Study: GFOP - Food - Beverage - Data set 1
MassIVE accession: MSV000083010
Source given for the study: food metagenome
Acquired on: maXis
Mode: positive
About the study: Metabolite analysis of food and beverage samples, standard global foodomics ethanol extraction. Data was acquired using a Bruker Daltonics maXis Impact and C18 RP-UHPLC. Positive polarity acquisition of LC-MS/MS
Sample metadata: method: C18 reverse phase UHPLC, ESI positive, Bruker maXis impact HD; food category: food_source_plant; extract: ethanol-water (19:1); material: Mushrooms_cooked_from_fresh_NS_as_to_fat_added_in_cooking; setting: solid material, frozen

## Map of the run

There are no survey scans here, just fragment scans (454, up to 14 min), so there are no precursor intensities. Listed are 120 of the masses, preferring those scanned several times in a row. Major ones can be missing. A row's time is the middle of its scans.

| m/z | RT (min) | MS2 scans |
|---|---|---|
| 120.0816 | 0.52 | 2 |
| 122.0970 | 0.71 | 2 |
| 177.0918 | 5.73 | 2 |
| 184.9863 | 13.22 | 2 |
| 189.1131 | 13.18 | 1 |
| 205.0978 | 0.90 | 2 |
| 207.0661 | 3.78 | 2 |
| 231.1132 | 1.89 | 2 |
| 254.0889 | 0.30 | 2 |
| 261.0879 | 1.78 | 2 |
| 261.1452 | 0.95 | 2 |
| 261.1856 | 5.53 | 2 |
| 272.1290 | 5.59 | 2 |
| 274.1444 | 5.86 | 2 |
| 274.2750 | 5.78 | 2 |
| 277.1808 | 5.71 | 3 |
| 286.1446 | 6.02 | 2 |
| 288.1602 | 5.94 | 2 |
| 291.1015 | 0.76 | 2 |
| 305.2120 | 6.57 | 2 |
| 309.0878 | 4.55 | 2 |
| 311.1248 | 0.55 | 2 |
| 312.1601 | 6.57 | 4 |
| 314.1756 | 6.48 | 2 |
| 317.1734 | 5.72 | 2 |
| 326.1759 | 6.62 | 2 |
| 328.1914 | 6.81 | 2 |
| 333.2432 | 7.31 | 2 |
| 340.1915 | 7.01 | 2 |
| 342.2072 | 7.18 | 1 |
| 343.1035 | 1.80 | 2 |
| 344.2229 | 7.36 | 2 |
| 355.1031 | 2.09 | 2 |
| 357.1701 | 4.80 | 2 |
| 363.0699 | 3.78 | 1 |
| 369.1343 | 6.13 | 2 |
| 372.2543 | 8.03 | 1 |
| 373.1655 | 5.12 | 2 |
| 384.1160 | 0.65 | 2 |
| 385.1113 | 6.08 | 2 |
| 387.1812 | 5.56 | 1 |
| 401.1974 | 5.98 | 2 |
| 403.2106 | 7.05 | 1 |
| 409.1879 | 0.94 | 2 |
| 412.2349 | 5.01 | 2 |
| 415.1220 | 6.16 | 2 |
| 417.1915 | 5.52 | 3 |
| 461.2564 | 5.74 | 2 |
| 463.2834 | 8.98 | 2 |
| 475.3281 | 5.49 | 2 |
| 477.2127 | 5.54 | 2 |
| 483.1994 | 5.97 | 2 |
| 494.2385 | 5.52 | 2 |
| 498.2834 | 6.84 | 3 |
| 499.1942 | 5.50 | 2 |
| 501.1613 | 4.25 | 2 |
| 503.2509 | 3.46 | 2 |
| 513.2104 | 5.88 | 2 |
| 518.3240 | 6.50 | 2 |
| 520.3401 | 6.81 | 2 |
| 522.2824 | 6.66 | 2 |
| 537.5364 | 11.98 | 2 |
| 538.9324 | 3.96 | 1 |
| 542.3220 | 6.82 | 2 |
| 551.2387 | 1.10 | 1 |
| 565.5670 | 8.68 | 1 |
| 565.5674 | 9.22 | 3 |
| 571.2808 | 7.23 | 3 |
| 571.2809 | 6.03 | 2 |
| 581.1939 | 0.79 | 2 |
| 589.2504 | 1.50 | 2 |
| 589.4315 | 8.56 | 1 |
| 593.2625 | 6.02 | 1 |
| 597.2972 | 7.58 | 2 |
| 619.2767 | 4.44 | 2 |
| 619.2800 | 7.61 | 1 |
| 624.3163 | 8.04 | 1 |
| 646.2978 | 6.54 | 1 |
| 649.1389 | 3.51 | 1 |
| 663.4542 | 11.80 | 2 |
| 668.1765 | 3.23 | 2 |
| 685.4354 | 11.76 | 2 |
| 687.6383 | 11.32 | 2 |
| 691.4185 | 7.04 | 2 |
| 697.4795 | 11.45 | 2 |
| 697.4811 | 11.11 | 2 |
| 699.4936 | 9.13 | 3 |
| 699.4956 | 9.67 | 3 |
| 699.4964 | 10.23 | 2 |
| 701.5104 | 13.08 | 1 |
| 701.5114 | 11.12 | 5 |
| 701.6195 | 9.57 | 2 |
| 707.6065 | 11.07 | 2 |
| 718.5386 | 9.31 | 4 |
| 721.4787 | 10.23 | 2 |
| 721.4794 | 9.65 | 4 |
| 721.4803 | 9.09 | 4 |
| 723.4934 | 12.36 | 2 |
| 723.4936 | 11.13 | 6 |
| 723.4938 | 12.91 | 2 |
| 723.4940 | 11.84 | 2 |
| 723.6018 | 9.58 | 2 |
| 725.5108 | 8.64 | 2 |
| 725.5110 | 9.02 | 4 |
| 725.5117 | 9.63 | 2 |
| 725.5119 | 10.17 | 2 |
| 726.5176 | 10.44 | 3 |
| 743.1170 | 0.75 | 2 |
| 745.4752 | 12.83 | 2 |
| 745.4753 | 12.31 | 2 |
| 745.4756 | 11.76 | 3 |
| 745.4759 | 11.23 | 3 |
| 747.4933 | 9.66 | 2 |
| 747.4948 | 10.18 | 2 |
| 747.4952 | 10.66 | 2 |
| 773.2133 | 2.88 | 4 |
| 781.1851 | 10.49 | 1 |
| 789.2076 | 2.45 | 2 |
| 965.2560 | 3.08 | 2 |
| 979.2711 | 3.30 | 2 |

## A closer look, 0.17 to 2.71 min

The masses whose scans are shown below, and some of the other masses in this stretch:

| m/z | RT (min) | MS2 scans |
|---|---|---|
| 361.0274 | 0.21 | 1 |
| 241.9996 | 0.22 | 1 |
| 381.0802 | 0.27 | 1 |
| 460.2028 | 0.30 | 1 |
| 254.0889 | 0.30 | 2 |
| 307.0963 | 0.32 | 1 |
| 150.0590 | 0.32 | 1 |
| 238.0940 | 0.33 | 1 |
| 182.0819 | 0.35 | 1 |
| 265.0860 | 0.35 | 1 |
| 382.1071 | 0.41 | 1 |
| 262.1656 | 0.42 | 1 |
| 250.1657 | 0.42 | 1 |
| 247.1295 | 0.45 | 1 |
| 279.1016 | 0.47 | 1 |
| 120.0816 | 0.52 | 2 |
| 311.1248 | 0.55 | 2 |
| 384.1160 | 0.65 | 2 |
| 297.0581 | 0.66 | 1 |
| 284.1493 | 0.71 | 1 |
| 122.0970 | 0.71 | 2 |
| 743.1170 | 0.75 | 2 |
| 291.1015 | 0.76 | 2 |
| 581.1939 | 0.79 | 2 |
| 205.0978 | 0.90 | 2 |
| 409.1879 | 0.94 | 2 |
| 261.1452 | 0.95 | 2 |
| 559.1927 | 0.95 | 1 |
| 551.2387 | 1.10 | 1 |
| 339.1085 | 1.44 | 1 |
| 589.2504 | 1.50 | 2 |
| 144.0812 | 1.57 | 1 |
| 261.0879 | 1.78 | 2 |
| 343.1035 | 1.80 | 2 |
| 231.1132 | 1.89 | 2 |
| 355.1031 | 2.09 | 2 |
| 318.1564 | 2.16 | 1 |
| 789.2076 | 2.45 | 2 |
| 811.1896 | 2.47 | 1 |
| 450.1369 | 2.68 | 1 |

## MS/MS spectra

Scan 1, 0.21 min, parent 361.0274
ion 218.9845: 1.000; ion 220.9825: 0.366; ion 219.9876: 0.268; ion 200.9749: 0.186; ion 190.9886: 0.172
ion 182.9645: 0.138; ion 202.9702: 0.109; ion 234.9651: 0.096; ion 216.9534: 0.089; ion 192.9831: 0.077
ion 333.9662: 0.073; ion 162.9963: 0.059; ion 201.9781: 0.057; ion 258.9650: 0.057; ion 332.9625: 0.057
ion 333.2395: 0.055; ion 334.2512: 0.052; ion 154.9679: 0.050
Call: Reads as inorganic or metal-containing ion. Estimated probability 0.80.

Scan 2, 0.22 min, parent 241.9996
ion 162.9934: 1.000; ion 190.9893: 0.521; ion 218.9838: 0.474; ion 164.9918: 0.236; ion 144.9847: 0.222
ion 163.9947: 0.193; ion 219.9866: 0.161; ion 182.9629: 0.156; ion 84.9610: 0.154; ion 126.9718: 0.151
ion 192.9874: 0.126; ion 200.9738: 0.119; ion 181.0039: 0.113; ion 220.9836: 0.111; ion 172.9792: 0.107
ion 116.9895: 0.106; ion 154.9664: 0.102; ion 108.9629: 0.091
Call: Reads as inorganic or metal-containing ion. Estimated probability 0.80.

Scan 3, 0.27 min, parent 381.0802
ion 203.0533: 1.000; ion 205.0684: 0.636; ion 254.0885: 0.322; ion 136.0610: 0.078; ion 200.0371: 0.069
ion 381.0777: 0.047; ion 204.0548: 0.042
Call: Likely formula C15H18O10 ([M+Na]+, ion C15H18NaO10+). This scan alone may not settle the call. Estimated probability 0.70.
Annotated peaks:
- 381.0777: C15H18NaO10+ (precursor)
- 203.0533: C6H12NaO6+

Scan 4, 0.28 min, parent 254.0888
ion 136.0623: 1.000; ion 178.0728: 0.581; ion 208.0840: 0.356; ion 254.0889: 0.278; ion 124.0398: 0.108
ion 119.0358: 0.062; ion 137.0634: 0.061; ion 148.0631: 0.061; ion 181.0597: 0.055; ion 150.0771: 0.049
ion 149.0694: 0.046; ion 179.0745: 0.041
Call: The ion is C9H12N5O4+. Estimated probability 1.00.
Annotated peaks:
- 254.0889: C9H12N5O4+ (precursor)
- 208.0840: C8H10N5O2+
- 178.0728: C7H8N5O+
- 148.0631: C6H6N5+
- 136.0623: C5H6N5+
- 124.0398: C6H6NO2+
- 119.0358: C5H3N4+

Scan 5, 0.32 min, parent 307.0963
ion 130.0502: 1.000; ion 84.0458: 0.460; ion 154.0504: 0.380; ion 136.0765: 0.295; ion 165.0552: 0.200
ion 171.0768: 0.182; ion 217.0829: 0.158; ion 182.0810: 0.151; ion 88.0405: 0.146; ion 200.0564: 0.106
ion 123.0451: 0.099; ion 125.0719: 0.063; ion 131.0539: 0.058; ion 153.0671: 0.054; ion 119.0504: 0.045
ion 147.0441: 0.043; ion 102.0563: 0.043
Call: The ion is C11H19N2O6S+. Estimated probability 0.99.
Annotated peaks:
- 217.0829: C8H13N2O5+
- 200.0564: C8H10NO5+
- 182.0810: C9H12NO3+
- 171.0768: C7H11N2O3+
- 165.0552: C9H9O3+
- 154.0504: C7H8NO3+
- 153.0671: C7H9N2O2+
- 147.0441: C9H7O2+
- 136.0765: C8H10NO+
- 130.0502: C5H8NO3+
- 125.0719: C6H9N2O+
- 123.0451: C7H7O2+
- 119.0504: C8H7O+
- 102.0563: C4H8NO2+
- 88.0405: C3H6NO2+
Structure candidates for C11H18N2O6S [M+H]+, most likely first:
- Glutamyl-S-(C3H5)-Cysteine sulfoxide, CC=C[S+]([O-])CC(NC(=O)CCC(N)C(=O)O)C(=O)O: 0.25
- not listed: 0.75

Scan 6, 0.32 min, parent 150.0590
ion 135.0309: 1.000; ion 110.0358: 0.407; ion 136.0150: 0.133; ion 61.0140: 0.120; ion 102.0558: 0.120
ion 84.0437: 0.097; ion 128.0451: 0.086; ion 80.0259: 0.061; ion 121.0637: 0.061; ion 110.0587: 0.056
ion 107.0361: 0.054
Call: The ion is C5H12NO2S+. Some main peaks are unassigned, so the spectrum may be mixed.

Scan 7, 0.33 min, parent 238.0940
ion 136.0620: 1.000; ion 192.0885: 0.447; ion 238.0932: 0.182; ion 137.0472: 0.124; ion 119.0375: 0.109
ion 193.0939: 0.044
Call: Likely formula C9H11N5O3 ([M+H]+, ion C9H12N5O3+). Estimated probability 0.96. Class: Imidazopyrimidines.
Annotated peaks:
- 238.0932: C9H12N5O3+ (precursor)
- 192.0885: C8H10N5O+
- 137.0472: C5H5N4O+
- 136.0620: C5H6N5+
- 119.0375: C7H5NO+•
Structure candidates for C9H11N5O3 [M+H]+, most likely first:
- Deoxyeritadenine, Nc1ncnc2c1ncn2CCC(O)C(=O)O: 0.45
- 3-(6-aminopurin-9-yl)-2-hydroxy-2-methylpropanoic acid, CC(O)(Cn1cnc2c(N)ncnc21)C(=O)O: 0.06
- not listed: 0.49

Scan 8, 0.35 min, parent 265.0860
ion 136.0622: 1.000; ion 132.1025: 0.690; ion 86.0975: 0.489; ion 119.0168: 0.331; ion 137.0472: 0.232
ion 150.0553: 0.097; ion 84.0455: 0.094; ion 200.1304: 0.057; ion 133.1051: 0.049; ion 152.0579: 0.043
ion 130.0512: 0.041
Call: The ion is C9H17N2O5S+. Estimated probability 0.97. Class: Carboxylic acids and derivatives. This scan alone may not settle the call.
Annotated peaks:
- 150.0553: C8H8NO2+
- 137.0472: C7H7NO2+•
- 132.1025: C6H14NO2+
- 130.0512: C5H8NO3+
- 119.0168: C4H7O2S+
- 86.0975: C5H12N+
- 84.0455: C4H6NO+

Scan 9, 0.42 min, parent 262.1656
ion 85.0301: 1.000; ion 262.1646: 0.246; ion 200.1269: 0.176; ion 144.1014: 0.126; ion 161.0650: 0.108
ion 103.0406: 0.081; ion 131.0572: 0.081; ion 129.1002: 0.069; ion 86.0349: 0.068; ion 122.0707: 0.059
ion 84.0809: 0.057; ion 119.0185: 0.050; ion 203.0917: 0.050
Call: Fragments are those of a acylcarnitine. Mass fits CAR 5:0;O, C12H23NO5, as [M+H]+.
Annotated peaks:
- 262.1646: C12H24NO5+ (precursor)
- 203.0917: C9H15O5+
- 84.0809: C5H10N+

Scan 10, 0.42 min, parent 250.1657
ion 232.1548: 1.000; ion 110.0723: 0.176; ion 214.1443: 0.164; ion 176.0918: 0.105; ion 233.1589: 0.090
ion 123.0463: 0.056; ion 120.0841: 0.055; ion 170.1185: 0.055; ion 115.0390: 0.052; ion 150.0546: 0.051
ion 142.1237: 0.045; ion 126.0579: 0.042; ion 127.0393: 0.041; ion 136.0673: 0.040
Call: Likely formula C11H23NO5 ([M+H]+, ion C11H24NO5+). Estimated probability 0.95. Class: Organooxygen compounds.
Annotated peaks:
- 232.1548: C11H22NO4+
- 214.1443: C11H20NO3+
- 176.0918: C7H14NO4+
- 170.1185: C9H16NO2+
- 142.1237: C8H16NO+
- 127.0393: C6H7O3+
- 115.0390: C5H7O3+
Structure candidates for C11H23NO5 [M+H]+, most likely first:
- 3,4,5,6-tetrahydroxy-2-(pentylamino)hexanal, CCCCCNC(C=O)C(O)C(O)C(O)CO: 0.17
- CC(C)CCNC(C=O)C(O)C(O)C(O)CO (in silico): 0.06
- CC(C)CCNCC1OC(O)(CO)C(O)C1O: 0.04
- not listed: 0.73

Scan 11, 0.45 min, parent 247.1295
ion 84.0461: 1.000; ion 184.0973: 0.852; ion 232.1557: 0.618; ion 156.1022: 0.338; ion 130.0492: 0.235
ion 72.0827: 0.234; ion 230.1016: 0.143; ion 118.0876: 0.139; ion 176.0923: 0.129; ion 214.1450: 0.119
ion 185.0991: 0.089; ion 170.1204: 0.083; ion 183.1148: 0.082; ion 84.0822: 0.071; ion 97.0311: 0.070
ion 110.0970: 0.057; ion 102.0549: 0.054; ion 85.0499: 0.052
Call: The ion is C10H19N2O5+. This scan alone may not settle the call. Some main peaks are unassigned, so the spectrum may be mixed.

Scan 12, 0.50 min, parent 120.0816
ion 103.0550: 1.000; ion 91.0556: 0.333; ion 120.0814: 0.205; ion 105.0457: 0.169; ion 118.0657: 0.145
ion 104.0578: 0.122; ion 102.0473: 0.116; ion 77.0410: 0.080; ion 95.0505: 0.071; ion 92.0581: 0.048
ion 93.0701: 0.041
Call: The ion is C8H10N+. This scan alone may not settle the call. Estimated probability 0.98.
Annotated peaks:
- 120.0814: C8H10N+ (precursor)
- 103.0550: C8H7+
- 102.0473: C8H6+•
- 93.0701: C7H9+
- 91.0556: C7H7+

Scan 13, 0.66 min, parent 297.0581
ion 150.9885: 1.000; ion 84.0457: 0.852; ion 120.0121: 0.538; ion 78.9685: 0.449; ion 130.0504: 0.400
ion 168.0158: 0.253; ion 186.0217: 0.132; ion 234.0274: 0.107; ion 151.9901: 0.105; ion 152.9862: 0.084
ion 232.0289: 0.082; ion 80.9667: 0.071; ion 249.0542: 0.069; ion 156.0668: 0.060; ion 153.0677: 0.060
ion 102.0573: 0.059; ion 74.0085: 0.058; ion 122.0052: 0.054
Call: Likely formula C9H16N2O5S2 ([M+H]+, ion C9H17N2O5S2+). Estimated probability 0.99. Class: Carboxylic acids and derivatives.
Annotated peaks:
- 249.0542: C8H13N2O5S+
- 234.0274: C8H12NO3S2+
- 232.0289: C8H10NO5S+
- 168.0158: C4H10NO2S2+
- 156.0668: C7H10NO3+
- 152.9862: C3H5O5S+
- 150.9885: C4H7O2S2+
- 130.0504: C5H8NO3+
- 120.0121: C3H6NO2S+
- 84.0457: C4H6NO+
Structure candidates for C9H16N2O5S2 [M+H]+, most likely first:
- CSSCC(NC(=O)CCC(N)C(=O)O)C(=O)O (in silico): 0.22
- not listed: 0.78

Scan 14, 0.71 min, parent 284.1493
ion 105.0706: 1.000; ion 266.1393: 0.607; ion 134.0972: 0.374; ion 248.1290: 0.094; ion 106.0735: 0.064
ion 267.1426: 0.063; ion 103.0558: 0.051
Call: Likely formula C14H21NO5 ([M+H]+, ion C14H22NO5+). Estimated probability 0.98.
Annotated peaks:
- 266.1393: C14H20NO4+
- 248.1290: C14H18NO3+
- 134.0972: C9H12N+
- 105.0706: C8H9+
Structure candidates for C14H21NO5 [M+H]+, most likely first:
- 3,4,5,6-tetrahydroxy-2-(2-phenylethylamino)hexanal, O=CC(NCCc1ccccc1)C(O)C(O)C(O)CO: 0.14
- OCC1OC(O)(CNCCc2ccccc2)C(O)C1O (in silico): 0.05
- OC1COC(O)(CNCCc2ccccc2)C(O)C1O (in silico): 0.05
- OCC1(O)OC(CNCCc2ccccc2)C(O)C1O: 0.03
- not listed: 0.73

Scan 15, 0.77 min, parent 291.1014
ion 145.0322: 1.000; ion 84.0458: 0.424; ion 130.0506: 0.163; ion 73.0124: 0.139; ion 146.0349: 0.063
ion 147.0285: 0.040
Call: Level 2: Glutamyl-S-allylcysteine | C11H18N2O5S | [M+H]+ | C=CCSCC(NC(=O)CCC(N)C(=O)O)C(=O)O.
Annotated peaks:
- 145.0322: C6H9O2S+ (piece *C(CSCC=C)C(=O)O)
- 130.0506: C5H8NO3+ (piece *C(=O)CCC(N)C(=O)O)

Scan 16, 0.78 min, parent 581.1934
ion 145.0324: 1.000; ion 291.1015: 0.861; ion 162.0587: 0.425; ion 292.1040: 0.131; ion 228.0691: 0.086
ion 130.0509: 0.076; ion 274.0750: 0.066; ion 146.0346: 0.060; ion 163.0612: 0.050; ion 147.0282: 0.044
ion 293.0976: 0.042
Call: Appears at about the same time as scan 15, and the two masses fit one molecule, C11H18N2O5S, as [M+H]+ there and [2M+H]+ here. The ion is then C22H37N4O10S2+.
Annotated peaks:
- 274.0750: C11H16NO5S+
- 162.0587: C6H12NO2S+
- 145.0324: C6H9O2S+
- 130.0509: C5H8NO3+

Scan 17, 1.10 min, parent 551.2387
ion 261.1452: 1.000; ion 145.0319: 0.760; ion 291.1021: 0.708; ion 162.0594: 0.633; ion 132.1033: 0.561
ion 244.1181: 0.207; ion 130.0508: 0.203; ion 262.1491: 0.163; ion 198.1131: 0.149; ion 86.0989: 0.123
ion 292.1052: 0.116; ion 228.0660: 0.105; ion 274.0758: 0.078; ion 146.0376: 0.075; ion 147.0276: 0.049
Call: Fragments with one fitting formula: 132.1033 C6H14NO2+, 130.0508 C5H8NO3+.

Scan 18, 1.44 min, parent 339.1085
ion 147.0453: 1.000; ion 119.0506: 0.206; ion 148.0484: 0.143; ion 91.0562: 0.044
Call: [M+H]+ of C16H18O8; a weak lead is O=C(C=Cc1ccc(O)cc1)OC1CC(O)(C(=O)O)CC(O)C1O or something close to it. This scan alone may not settle the call. Estimated probability 0.56.
Annotated peaks:
- 147.0453: C9H7O2+
- 119.0506: C8H7O+
Structure candidates for C16H18O8 [M+H]+, most likely first:
- O=C(C=Cc1ccc(O)cc1)OC1CC(O)(C(=O)O)CC(O)C1O: 0.29
- 4-P-Coumaroylquinic acid, O=C(C=Cc1ccc(O)cc1)OC1C(O)CC(O)(C(=O)O)CC1O: 0.09
- O=C(C=Cc1ccc(O)cc1)OC(=O)C1(O)CC(O)C(O)C(O)C1: 0.03
- not listed: 0.59

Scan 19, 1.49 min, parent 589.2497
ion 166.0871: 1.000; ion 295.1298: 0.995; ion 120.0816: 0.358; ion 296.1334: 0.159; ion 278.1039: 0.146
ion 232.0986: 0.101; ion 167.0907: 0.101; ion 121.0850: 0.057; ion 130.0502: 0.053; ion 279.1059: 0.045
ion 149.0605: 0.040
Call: The ion is C28H37N4O10+. Estimated probability 1.00. Class: Carboxylic acids and derivatives.
Annotated peaks:
- 295.1298: C14H19N2O5+
- 278.1039: C14H16NO5+
- 232.0986: C13H14NO3+
- 166.0871: C9H12NO2+
- 149.0605: C9H9O2+
- 130.0502: C5H8NO3+
- 120.0816: C8H10N+

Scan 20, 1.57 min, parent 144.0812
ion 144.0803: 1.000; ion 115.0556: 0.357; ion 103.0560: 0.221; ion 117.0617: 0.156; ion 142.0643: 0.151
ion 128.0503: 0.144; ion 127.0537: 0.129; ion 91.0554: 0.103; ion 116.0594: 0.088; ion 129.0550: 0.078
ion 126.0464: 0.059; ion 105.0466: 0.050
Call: The ion is C10H10N+. This scan alone may not settle the call.

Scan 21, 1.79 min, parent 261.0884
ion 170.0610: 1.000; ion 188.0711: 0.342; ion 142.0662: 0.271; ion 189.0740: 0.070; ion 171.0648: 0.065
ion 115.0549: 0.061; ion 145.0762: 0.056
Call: Tentatively O=C(O)C1Cc2c([nH]c3ccccc23)C(C(=O)O)N1 (C13H12N2O4, [M+H]+). Estimated probability 0.59.
Annotated peaks:
- 188.0711: C11H10NO2+
- 170.0610: C11H8NO+
- 145.0762: C9H9N2+
- 142.0662: C10H8N+
- 115.0549: C9H7+
Structure candidates for C13H12N2O4 [M+H]+, most likely first:
- O=C(O)C1Cc2c([nH]c3ccccc23)C(C(=O)O)N1: 0.59
- not listed: 0.41

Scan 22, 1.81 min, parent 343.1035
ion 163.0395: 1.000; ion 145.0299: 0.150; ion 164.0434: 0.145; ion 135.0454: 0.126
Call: Likely Caffeic acid hexoside, O=C(C=Cc1ccc(O)c(O)c1)OC1OC(CO)C(O)C(O)C1O or a close isomer (C15H18O9, [M+H]+). Estimated probability 0.80. Class: Cinnamic acids and derivatives.
Annotated peaks:
- 163.0395: C9H7O3+
- 145.0299: C9H5O2+
- 135.0454: C8H7O2+
Structure candidates for C15H18O9 [M+H]+, most likely first:
- Caffeic acid hexoside, O=C(C=Cc1ccc(O)c(O)c1)OC1OC(CO)C(O)C(O)C1O: 0.39
- Caffeic acid 3-glucoside, O=C(O)C=Cc1ccc(O)c(OC2OC(CO)C(O)C(O)C2O)c1: 0.04
- not listed: 0.57

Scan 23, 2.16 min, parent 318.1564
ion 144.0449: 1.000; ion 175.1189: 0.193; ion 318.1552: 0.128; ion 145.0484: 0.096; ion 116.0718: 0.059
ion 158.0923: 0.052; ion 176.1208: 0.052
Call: Tentatively N-(1H-indolyl-3-carbonyl)-arginine (2), N=C(N)NCCCC(NC(=O)c1c[nH]c2ccccc12)C(=O)O (C15H19N5O3, [M+H]+). Estimated probability 0.55.
Annotated peaks:
- 318.1552: C15H20N5O3+ (precursor)
- 175.1189: C6H15N4O2+
- 158.0923: C6H12N3O2+
- 144.0449: C9H6NO+
- 116.0718: C5H10NO2+
Structure candidates for C15H19N5O3 [M+H]+, most likely first:
- N-(1H-indolyl-3-carbonyl)-arginine (2), N=C(N)NCCCC(NC(=O)c1c[nH]c2ccccc12)C(=O)O: 0.55
- not listed: 0.45

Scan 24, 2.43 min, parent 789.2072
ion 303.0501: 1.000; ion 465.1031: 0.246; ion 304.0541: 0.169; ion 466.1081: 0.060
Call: The ion is C33H41O22+. Estimated probability 0.99.
Annotated peaks:
- 465.1031: C21H21O12+
- 303.0501: C15H11O7+

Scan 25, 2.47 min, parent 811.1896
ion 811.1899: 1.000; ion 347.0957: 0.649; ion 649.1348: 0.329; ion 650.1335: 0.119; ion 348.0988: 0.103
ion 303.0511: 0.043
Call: The ion is C33H40NaO22+. Estimated probability 0.93. Class: Flavonoids. This ion alone may not settle the call.
Annotated peaks:
- 811.1899: C33H40NaO22+ (precursor)
- 347.0957: C12H20NaO10+
- 303.0511: C15H11O7+

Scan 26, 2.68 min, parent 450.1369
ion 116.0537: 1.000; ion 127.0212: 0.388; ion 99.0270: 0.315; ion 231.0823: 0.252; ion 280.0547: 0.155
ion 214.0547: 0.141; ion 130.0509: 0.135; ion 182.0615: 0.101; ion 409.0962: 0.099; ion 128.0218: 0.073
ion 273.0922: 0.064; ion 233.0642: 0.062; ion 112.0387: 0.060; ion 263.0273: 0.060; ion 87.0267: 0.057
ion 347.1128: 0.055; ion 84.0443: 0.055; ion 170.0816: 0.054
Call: [M+H]+ of C17H27N3O7S2; a weak lead is CC=CSCC(NC(=O)CCC(N)C(=O)O)C(=O)NC(CS(=O)C=CC)C(=O)O or something close to it. Estimated probability 0.51.
Annotated peaks:
- 273.0922: C11H17N2O4S+
- 263.0273: C6H15O7S2+
- 233.0642: C13H13O2S+
- 214.0547: C9H12NO3S+
- 170.0816: C8H12NO3+
- 130.0509: C5H8NO3+
- 127.0212: C6H7OS+
- 116.0537: C5H10NS+
- 99.0270: C5H7S+
- 87.0267: C4H7S+
- 84.0443: C4H6NO+

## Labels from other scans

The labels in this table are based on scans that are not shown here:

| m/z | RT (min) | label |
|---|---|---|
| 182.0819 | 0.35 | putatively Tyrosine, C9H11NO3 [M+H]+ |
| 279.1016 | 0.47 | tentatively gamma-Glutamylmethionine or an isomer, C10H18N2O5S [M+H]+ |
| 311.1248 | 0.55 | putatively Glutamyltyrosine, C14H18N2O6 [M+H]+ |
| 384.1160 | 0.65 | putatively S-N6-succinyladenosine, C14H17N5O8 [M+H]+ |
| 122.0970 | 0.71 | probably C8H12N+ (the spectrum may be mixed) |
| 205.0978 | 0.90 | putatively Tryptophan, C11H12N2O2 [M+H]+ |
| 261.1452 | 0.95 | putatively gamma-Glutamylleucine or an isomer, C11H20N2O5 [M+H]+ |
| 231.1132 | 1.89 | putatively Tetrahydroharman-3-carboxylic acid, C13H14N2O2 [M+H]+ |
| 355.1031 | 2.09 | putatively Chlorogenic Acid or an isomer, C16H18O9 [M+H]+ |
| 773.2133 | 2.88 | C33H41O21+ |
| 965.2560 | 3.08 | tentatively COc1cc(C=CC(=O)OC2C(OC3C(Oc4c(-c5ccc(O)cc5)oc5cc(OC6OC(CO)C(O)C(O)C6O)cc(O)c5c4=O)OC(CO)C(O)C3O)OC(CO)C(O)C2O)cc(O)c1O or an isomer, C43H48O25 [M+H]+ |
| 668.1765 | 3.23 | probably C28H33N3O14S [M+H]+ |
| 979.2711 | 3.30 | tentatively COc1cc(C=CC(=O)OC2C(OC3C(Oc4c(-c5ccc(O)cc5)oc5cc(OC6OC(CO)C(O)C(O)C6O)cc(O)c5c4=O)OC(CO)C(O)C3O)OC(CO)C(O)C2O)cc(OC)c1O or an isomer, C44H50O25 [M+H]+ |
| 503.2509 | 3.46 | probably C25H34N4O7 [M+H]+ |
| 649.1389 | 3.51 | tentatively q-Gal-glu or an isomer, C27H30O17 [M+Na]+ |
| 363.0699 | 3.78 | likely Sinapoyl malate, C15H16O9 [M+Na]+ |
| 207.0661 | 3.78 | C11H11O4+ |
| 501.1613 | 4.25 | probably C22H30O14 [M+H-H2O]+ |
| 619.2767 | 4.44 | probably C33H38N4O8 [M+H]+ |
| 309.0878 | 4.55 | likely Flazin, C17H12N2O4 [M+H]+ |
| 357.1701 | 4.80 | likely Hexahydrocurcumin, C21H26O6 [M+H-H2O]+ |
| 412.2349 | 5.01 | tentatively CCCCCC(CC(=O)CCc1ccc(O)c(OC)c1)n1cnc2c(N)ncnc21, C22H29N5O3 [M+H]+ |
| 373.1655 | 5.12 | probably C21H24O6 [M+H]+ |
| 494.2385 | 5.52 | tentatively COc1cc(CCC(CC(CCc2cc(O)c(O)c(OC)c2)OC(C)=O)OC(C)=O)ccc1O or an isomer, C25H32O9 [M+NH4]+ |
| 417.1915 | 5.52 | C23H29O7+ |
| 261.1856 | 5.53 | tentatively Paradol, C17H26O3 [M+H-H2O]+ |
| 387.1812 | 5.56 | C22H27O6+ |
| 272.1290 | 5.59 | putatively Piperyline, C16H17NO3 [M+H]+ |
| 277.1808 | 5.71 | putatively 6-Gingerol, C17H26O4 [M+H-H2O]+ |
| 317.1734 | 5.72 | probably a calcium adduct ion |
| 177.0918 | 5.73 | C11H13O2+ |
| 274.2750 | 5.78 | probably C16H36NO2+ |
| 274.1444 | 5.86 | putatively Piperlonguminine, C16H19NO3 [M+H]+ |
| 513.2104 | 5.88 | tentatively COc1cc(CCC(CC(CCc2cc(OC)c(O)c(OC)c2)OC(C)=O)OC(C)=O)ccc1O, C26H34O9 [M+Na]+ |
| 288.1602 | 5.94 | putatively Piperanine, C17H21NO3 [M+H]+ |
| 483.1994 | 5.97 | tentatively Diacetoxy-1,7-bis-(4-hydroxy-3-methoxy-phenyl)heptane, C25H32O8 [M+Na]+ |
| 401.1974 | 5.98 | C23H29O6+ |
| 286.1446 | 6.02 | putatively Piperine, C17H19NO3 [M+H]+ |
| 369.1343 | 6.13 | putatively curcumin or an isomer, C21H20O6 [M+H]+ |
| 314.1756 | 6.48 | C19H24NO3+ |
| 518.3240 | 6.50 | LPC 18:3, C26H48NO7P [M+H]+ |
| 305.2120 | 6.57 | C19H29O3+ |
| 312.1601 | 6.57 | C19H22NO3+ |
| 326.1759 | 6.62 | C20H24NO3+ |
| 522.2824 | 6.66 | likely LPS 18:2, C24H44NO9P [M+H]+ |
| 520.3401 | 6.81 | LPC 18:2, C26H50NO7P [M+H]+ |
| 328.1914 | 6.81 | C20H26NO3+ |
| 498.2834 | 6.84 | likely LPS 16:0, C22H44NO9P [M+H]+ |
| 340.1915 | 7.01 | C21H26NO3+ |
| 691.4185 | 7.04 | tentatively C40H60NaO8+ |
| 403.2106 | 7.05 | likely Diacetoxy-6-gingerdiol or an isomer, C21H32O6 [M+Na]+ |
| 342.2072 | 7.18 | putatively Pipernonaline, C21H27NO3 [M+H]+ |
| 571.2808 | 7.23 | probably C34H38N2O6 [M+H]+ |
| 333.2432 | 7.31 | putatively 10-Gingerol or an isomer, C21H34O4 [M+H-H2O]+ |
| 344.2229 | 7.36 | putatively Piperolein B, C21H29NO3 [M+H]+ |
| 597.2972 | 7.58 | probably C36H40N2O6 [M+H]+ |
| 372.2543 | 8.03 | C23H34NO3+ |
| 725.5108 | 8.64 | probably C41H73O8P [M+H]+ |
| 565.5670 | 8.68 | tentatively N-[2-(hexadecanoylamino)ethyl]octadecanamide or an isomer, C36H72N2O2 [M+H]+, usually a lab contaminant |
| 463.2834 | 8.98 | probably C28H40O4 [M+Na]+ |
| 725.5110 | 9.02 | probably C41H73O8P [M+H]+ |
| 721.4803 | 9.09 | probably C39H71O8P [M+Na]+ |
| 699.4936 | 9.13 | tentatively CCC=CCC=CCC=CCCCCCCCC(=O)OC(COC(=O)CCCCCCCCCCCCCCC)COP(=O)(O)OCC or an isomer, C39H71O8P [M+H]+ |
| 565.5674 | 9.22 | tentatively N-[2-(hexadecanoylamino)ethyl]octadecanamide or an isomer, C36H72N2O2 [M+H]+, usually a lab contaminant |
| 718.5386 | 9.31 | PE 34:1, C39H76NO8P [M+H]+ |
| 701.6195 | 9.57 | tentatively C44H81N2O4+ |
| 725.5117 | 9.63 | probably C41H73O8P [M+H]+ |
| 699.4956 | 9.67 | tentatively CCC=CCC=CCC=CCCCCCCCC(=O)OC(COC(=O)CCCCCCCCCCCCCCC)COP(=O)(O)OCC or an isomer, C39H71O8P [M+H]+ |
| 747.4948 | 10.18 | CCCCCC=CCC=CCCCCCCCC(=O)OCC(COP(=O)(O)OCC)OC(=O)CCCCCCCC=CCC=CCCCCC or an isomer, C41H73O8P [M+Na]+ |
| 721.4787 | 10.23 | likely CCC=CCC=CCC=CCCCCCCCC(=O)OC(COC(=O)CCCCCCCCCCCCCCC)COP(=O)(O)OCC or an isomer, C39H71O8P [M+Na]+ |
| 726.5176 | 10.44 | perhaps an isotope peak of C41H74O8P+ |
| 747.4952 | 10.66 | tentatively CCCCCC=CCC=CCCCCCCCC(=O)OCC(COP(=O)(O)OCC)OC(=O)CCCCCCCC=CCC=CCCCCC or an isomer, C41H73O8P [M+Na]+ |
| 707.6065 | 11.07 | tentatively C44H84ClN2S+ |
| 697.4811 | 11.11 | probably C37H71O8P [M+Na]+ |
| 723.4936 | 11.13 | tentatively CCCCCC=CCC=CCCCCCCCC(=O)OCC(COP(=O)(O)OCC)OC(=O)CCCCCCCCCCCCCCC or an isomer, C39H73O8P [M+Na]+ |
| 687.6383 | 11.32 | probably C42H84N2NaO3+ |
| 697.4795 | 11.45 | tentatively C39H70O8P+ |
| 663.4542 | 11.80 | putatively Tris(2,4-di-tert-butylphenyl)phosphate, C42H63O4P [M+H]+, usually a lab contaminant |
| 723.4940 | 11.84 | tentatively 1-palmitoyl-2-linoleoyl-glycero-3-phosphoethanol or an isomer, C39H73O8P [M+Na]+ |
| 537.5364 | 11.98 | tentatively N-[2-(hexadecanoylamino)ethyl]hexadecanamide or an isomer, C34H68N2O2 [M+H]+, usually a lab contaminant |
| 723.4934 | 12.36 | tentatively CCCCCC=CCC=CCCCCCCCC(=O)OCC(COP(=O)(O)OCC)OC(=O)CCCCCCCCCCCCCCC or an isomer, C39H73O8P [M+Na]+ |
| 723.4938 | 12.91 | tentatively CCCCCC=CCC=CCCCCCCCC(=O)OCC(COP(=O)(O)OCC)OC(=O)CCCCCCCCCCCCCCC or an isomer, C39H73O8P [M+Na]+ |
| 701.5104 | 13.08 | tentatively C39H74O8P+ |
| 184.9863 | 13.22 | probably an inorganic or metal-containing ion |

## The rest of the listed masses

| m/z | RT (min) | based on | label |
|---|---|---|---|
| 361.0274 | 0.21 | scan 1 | probably an inorganic or metal-containing ion |
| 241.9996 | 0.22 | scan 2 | probably an inorganic or metal-containing ion |
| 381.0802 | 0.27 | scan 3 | probably C15H18O10 [M+Na]+ |
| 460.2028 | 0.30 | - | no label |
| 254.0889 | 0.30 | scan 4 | C9H12N5O4+ |
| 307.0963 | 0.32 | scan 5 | C11H19N2O6S+ |
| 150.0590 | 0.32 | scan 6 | probably C5H12NO2S+ (the spectrum may be mixed) |
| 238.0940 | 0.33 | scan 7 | probably C9H11N5O3 [M+H]+ |
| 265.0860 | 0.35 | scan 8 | probably C9H17N2O5S+ |
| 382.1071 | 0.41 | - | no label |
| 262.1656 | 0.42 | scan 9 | CAR 5:0;O, C12H23NO5 [M+H]+ |
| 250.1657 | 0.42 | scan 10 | probably C11H23NO5 [M+H]+ |
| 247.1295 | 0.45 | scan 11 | probably C10H19N2O5+ (the spectrum may be mixed) |
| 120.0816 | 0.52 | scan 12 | probably C8H10N+ |
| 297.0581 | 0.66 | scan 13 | probably C9H16N2O5S2 [M+H]+ |
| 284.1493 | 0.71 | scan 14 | probably C14H21NO5 [M+H]+ |
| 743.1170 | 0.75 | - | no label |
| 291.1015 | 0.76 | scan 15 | putatively Glutamyl-S-allylcysteine, C11H18N2O5S [M+H]+ |
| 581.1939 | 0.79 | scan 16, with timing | probably [2M+H]+ of the molecule that gives 291.1015 (putatively Glutamyl-S-allylcysteine) |
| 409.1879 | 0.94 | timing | probably [2M+H]+ of the molecule that gives 205.0978 (putatively Tryptophan) |
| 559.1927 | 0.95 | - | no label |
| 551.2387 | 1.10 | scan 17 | no label |
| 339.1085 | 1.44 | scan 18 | tentatively O=C(C=Cc1ccc(O)cc1)OC1CC(O)(C(=O)O)CC(O)C1O or an isomer, C16H18O8 [M+H]+ |
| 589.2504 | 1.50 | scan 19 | C28H37N4O10+ |
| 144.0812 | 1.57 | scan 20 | probably C10H10N+ |
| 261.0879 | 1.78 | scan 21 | tentatively O=C(O)C1Cc2c([nH]c3ccccc23)C(C(=O)O)N1, C13H12N2O4 [M+H]+ |
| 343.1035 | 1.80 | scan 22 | likely Caffeic acid hexoside or an isomer, C15H18O9 [M+H]+ |
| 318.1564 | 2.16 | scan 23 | tentatively N-(1H-indolyl-3-carbonyl)-arginine (2), C15H19N5O3 [M+H]+ |
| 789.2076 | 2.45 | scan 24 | C33H41O22+ |
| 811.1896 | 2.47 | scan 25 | probably C33H40NaO22+ |
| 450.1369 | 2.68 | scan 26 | tentatively CC=CSCC(NC(=O)CCC(N)C(=O)O)C(=O)NC(CS(=O)C=CC)C(=O)O or an isomer, C17H27N3O7S2 [M+H]+ |
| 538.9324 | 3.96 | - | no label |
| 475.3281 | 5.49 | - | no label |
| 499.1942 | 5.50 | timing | probably [M+Na]+ of the molecule that gives 494.2385 (C25H32O9) |
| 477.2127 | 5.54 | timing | probably [M+H]+ of the molecule that gives 494.2385 (C25H32O9) |
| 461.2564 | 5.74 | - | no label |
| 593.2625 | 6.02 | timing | probably [2M+Na]+ of the molecule that gives 286.1446 (putatively Piperine) |
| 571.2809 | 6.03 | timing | probably [2M+H]+ of the molecule that gives 286.1446 (putatively Piperine) |
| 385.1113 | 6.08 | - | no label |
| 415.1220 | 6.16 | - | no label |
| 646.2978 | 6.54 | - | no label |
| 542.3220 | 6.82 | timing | probably [M+Na]+ of the molecule that gives 520.3401 (LPC 18:2) |
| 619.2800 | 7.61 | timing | probably [M+Na]+ of the molecule that gives 597.2972 (C36H40N2O6) |
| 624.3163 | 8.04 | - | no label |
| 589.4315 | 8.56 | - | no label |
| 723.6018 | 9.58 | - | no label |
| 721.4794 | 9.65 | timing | probably [M+Na]+ of the molecule that gives 699.4956 (C39H71O8P) |
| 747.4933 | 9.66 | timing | probably [M+Na]+ of the molecule that gives 725.5117 (C41H73O8P) |
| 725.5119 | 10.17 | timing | probably [M+H]+ of the molecule that gives 747.4948 (C41H73O8P) |
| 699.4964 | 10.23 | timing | probably [M+H]+ of the molecule that gives 721.4787 (C39H71O8P) |
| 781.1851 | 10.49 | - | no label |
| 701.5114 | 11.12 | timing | probably [M+H]+ of the molecule that gives 723.4936 (C39H73O8P) |
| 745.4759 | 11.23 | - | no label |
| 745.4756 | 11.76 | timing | probably [M+2Na-H]+ of the molecule that gives 723.4940 (C39H73O8P) |
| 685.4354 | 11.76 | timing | probably [M+Na]+ of the molecule that gives 663.4542 (putatively Tris(2,4-di-tert-butylphenyl)phosphate), usually a lab contaminant |
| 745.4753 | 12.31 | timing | probably [M+2Na-H]+ of the molecule that gives 723.4934 (C39H73O8P) |
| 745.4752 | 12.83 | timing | probably [M+2Na-H]+ of the molecule that gives 723.4938 (C39H73O8P) |
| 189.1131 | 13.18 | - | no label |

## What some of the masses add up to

- At 0.76 min, 2 masses probably come from one molecule, putatively Glutamyl-S-allylcysteine (C11H18N2O5S): 291.1015 [M+H]+ and 581.1939 [2M+H]+.
- At 0.90 min, 2 masses probably come from one molecule, putatively Tryptophan (C11H12N2O2): 205.0978 [M+H]+ and 409.1879 [2M+H]+.
- At 5.52 min, 3 masses probably come from one molecule, tentatively COc1cc(CCC(CC(CCc2cc(O)c(O)c(OC)c2)OC(C)=O)OC(C)=O)ccc1O or an isomer (C25H32O9): 494.2385 [M+NH4]+, 477.2127 [M+H]+ and 499.1942 [M+Na]+.
- At 6.02 min, 3 masses probably come from one molecule, putatively Piperine (C17H19NO3): 286.1446 [M+H]+, 571.2809 [2M+H]+ and 593.2625 [2M+Na]+.
- At 6.81 min, 2 masses probably come from one molecule, LPC 18:2 (C26H50NO7P): 520.3401 [M+H]+ and 542.3220 [M+Na]+.
- At 7.58 min, 2 masses probably come from one molecule, C36H40N2O6: 597.2972 [M+H]+ and 619.2800 [M+Na]+.
- At 9.63 min, 2 masses probably come from one molecule, C41H73O8P: 725.5117 [M+H]+ and 747.4933 [M+Na]+.
- At 9.67 min, 2 masses probably come from one molecule, tentatively CCC=CCC=CCC=CCCCCCCCC(=O)OC(COC(=O)CCCCCCCCCCCCCCC)COP(=O)(O)OCC or an isomer (C39H71O8P): 699.4956 [M+H]+ and 721.4794 [M+Na]+.
- At 10.18 min, 2 masses probably come from one molecule, CCCCCC=CCC=CCCCCCCCC(=O)OCC(COP(=O)(O)OCC)OC(=O)CCCCCCCC=CCC=CCCCCC or an isomer (C41H73O8P): 747.4948 [M+Na]+ and 725.5119 [M+H]+.
- At 10.23 min, 2 masses probably come from one molecule, likely CCC=CCC=CCC=CCCCCCCCC(=O)OC(COC(=O)CCCCCCCCCCCCCCC)COP(=O)(O)OCC or an isomer (C39H71O8P): 721.4787 [M+Na]+ and 699.4964 [M+H]+.
- At 11.13 min, 2 masses probably come from one molecule, tentatively CCCCCC=CCC=CCCCCCCCC(=O)OCC(COP(=O)(O)OCC)OC(=O)CCCCCCCCCCCCCCC or an isomer (C39H73O8P): 723.4936 [M+Na]+ and 701.5114 [M+H]+.
- At 11.80 min, 2 masses probably come from one molecule, putatively Tris(2,4-di-tert-butylphenyl)phosphate (C42H63O4P), usually a lab contaminant: 663.4542 [M+H]+ and 685.4354 [M+Na]+.
- At 11.84 min, 2 masses probably come from one molecule, tentatively 1-palmitoyl-2-linoleoyl-glycero-3-phosphoethanol or an isomer (C39H73O8P): 723.4940 [M+Na]+ and 745.4756 [M+2Na-H]+.
- At 12.36 min, 2 masses probably come from one molecule, tentatively CCCCCC=CCC=CCCCCCCCC(=O)OCC(COP(=O)(O)OCC)OC(=O)CCCCCCCCCCCCCCC or an isomer (C39H73O8P): 723.4934 [M+Na]+ and 745.4753 [M+2Na-H]+.
- At 12.91 min, 2 masses probably come from one molecule, tentatively CCCCCC=CCC=CCCCCCCCC(=O)OCC(COP(=O)(O)OCC)OC(=O)CCCCCCCCCCCCCCC or an isomer (C39H73O8P): 723.4938 [M+Na]+ and 745.4752 [M+2Na-H]+.